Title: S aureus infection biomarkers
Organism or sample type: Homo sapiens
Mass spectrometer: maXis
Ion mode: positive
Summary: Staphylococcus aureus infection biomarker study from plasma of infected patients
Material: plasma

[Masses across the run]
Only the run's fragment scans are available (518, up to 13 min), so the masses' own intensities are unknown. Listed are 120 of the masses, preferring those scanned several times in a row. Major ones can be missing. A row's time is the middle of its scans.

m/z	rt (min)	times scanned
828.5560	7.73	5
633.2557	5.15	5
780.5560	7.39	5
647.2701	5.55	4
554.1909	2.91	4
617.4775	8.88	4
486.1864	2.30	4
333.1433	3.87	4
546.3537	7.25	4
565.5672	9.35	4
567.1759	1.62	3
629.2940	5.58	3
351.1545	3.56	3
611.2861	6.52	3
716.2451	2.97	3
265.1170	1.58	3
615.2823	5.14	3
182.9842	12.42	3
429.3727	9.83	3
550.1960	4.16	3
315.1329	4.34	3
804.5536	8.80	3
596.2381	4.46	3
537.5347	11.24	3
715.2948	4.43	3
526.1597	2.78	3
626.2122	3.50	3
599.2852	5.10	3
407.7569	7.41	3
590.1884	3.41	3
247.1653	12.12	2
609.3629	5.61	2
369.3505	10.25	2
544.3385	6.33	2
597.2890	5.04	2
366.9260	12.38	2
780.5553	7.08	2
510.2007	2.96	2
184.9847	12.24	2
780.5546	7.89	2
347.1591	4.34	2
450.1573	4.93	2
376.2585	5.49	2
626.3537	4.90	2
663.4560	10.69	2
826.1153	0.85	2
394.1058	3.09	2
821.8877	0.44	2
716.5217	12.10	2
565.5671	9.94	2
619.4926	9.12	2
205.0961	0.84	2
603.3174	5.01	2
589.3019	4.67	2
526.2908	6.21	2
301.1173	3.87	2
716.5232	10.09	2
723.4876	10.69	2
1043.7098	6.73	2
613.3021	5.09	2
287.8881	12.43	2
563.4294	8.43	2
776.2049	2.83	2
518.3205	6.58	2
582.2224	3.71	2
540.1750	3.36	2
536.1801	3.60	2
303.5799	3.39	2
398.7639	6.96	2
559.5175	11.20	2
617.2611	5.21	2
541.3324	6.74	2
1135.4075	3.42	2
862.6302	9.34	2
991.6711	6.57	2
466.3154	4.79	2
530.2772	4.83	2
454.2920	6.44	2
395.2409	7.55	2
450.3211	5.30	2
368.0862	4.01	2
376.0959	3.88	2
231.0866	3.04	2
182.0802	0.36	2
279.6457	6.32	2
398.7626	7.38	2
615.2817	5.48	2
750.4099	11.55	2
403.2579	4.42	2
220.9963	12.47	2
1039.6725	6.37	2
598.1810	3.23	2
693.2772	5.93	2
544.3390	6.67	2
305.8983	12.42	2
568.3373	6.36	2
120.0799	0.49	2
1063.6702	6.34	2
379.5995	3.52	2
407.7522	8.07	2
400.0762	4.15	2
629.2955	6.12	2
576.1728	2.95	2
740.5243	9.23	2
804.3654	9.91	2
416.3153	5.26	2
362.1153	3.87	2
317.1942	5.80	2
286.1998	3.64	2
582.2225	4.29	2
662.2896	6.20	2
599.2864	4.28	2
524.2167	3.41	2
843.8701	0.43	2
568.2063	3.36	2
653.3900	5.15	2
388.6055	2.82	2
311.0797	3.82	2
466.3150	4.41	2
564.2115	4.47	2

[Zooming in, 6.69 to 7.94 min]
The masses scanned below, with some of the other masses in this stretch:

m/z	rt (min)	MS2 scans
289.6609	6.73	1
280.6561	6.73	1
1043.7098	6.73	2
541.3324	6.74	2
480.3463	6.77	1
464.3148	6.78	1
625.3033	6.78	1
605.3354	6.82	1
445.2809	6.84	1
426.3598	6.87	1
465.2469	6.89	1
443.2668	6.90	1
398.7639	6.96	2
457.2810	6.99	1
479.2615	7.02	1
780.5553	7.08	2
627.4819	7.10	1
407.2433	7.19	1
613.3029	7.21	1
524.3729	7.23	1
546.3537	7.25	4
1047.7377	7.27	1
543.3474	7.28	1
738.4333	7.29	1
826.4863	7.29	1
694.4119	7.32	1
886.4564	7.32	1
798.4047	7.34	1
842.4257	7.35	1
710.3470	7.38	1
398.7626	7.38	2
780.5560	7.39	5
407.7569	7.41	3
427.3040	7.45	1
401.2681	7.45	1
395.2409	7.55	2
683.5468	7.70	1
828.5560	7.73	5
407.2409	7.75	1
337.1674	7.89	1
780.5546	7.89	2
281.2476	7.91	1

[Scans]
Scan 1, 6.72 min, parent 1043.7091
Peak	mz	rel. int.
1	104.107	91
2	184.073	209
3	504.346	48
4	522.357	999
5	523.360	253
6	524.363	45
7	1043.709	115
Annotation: Composition C52H105N2O14P2+; not identified further. Some main peaks are unassigned, so the spectrum may be mixed.

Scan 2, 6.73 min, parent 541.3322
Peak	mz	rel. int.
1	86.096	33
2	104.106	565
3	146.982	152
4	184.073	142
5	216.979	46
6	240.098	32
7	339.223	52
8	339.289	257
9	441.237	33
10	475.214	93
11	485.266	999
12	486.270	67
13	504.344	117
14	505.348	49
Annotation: Mass differences fit C4H8 to 485.266. Small ions: 104.106 C5H14NO+. Often a marker: 104.106 (choline); isomers are possible.

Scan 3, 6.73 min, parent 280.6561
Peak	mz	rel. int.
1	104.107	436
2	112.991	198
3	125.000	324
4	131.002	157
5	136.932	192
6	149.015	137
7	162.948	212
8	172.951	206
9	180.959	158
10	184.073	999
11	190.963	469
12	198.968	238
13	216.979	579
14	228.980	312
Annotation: No confident match or formula.

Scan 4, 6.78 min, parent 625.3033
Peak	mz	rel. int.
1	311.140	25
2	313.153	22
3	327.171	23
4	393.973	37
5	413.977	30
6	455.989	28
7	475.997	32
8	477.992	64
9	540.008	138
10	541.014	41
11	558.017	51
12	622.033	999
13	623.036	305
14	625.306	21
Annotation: Best ion formula, uncertain: C34H42N4NaO6+. This ion alone may not settle the call. Some main peaks are unassigned, so the spectrum may be mixed.

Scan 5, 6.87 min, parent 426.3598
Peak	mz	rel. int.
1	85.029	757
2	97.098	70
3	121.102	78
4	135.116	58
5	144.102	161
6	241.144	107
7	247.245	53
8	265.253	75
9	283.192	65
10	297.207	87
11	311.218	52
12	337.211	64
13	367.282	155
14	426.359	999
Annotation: Level 3: C25H47NO4 | [M+H]+ | CAR 18:1 or isomer. The chain is known only by its carbons and double bonds.
Peak formulas, by exact mass:
  85.029 = C4H5O2+
  135.116 = C10H15+
  144.102 = C7H14NO2+
  241.144 = C13H21O4+
  265.253 = C18H33O+
  283.192 = C16H27O4+
  311.218 = C18H31O4+
  367.282 = C22H39O4+ (loss of C3H9N)
  426.359 = C25H48NO4+ (precursor)

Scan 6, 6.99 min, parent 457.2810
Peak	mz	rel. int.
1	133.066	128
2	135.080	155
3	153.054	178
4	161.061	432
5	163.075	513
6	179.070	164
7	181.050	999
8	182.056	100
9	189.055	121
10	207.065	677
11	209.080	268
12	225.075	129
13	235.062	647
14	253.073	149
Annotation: Best ion formula, uncertain: C24H41O8+. Confidence 0.69.
Peak formulas, by exact mass:
  133.066 = C9H9O+
  135.080 = C9H11O+
  153.054 = C8H9O3+
  163.075 = C10H11O2+
  179.070 = C10H11O3+
  181.050 = C9H9O4+
  189.055 = C11H9O3+
  207.065 = C11H11O4+
  209.080 = C11H13O4+
  225.075 = C11H13O5+

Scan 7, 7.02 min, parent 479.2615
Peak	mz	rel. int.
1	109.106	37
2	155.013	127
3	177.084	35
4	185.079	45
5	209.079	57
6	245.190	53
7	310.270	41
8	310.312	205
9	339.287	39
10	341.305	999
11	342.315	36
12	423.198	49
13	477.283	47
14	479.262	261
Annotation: Composition C24H40NaO8+; not identified further. This ion alone may not settle the call. Some main peaks are unassigned, so the spectrum may be mixed.

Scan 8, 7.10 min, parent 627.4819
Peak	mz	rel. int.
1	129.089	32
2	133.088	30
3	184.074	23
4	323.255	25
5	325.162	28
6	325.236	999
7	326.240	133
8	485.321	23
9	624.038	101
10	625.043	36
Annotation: Best ion formula, uncertain: C34H68NaO8+. Confidence 0.76.

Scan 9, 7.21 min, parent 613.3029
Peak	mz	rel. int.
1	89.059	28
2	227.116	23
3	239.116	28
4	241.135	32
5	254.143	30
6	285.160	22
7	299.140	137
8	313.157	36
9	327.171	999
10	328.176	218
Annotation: Best ion formula, uncertain: C35H41N4O6+. Confidence 0.83. Likely class: Tetrapyrroles and derivatives.

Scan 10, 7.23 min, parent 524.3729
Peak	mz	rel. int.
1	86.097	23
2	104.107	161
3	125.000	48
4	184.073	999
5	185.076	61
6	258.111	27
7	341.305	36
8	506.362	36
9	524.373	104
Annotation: lysophosphatidylcholine; LPC 18:0; C26H54NO7P; [M+H]+.
Peak formulas, by exact mass:
  104.107 = C5H14NO+
  125.000 = C2H6O4P+
  524.373 = C26H55NO7P+ (precursor)

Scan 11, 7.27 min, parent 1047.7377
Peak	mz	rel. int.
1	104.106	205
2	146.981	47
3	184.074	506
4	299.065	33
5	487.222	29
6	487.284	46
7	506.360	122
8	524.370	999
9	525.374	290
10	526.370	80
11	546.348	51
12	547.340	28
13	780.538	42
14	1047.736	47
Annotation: Appears at about the same time as scan 10, and the two masses fit one molecule, C26H54NO7P, as [M+H]+ there and [2M+H]+ here. So this ion is probably C52H109N2O14P2+.

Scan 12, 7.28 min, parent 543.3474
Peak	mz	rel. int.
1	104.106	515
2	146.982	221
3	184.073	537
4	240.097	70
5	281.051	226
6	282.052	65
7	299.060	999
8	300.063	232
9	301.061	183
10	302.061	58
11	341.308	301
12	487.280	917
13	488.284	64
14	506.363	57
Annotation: Mass differences fit C4H8 to 487.280. Small ions: 104.106 C5H14NO+. Often a marker: 104.106 (choline); isomers are possible.

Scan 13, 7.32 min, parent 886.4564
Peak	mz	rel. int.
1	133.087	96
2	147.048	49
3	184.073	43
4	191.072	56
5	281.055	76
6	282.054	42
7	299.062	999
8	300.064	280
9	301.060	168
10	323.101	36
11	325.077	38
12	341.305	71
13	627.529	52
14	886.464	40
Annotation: Likely siloxane background ion. Confidence 0.95.

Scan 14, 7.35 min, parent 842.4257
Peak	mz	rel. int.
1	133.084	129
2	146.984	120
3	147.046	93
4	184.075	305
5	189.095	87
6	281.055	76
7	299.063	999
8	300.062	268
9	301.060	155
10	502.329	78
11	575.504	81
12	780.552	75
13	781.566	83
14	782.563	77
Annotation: Likely siloxane background ion. Confidence 0.95.

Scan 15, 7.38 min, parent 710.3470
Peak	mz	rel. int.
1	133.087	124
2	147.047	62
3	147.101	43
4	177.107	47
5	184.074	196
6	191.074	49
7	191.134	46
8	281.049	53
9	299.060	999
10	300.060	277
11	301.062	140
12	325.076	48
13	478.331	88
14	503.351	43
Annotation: Likely siloxane background ion. Confidence 0.95.

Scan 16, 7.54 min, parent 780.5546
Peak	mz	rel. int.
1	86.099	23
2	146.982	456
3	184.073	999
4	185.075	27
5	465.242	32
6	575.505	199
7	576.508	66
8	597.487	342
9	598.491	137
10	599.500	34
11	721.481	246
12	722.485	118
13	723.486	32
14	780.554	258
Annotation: A weak lead: PC 36:5, C44H78NO8P, [M+H]+. Confidence 0.58.
Peak formulas, by exact mass:
  146.982 = C4H4O4P+
  575.505 = C37H67O4+
  721.481 = C41H70O8P+ (loss of C3H9N)
  780.554 = C44H79NO8P+ (precursor)

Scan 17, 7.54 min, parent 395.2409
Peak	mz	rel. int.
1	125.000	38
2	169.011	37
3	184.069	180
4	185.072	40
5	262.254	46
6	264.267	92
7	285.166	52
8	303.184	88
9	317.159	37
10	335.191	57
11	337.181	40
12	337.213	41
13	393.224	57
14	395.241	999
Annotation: No confident match or formula.

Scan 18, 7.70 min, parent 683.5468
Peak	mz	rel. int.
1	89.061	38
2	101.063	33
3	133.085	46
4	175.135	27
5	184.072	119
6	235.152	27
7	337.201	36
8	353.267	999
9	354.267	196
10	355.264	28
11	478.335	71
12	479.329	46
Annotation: Composition C38H76NaO8+; not identified further. Confidence 0.95.

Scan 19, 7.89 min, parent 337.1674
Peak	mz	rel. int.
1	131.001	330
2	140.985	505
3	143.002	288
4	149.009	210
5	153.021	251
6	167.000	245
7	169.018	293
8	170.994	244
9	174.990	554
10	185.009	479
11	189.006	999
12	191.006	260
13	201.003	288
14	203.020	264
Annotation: Likely metal adduct ion. Confidence 0.71.

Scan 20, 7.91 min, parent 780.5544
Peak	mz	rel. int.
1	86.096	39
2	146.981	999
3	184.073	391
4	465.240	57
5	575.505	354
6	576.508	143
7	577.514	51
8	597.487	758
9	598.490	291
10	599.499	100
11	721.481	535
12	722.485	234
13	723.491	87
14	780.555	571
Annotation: Best ion formula, uncertain: C44H79NO8P+. Confidence 0.58.
Peak formulas, by exact mass:
  465.240 = C25H38O6P+
  575.505 = C37H67O4+
  721.481 = C41H70O8P+ (loss of C3H9N)
  780.555 = C44H79NO8P+ (precursor)

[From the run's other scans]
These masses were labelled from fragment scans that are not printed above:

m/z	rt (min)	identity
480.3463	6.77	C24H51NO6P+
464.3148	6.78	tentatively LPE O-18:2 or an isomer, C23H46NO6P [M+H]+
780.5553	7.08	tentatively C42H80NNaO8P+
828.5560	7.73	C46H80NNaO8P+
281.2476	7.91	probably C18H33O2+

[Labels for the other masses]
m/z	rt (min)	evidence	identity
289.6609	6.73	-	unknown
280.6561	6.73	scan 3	unknown
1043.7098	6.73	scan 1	probably C52H105N2O14P2+ (the spectrum may be mixed)
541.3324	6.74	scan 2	unknown
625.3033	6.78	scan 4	tentatively C34H42N4NaO6+ (the spectrum may be mixed)
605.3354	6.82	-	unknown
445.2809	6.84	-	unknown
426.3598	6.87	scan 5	tentatively CAR 18:1 or an isomer, C25H47NO4 [M+H]+
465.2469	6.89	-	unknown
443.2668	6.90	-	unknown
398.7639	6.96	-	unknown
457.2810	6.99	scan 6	tentatively C24H41O8+
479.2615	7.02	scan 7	probably C24H40NaO8+ (the spectrum may be mixed)
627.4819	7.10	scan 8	tentatively C34H68NaO8+
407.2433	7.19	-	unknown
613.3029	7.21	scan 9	tentatively C35H41N4O6+
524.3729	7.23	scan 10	LPC 18:0, C26H54NO7P [M+H]+
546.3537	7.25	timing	probably [M+Na]+ of the molecule that gives 524.3729 (LPC 18:0)
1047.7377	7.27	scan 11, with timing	probably [2M+H]+ of the molecule that gives 524.3729 (LPC 18:0)
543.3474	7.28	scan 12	unknown
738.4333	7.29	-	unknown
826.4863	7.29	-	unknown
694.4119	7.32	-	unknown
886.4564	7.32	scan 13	probably a siloxane background ion
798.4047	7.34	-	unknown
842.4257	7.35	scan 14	probably a siloxane background ion
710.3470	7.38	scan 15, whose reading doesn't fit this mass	unknown
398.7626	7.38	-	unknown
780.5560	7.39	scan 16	tentatively PC 36:5, C44H78NO8P [M+H]+
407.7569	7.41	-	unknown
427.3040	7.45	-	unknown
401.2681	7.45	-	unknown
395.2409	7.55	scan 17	unknown
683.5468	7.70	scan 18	C38H76NaO8+
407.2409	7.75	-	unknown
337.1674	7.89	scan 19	probably a metal adduct ion
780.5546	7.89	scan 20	tentatively C44H79NO8P+

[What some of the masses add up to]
- At 7.23 min, 3 masses probably come from one molecule, LPC 18:0 (C26H54NO7P): 524.3729 [M+H]+, 546.3537 [M+Na]+ and 1047.7377 [2M+H]+.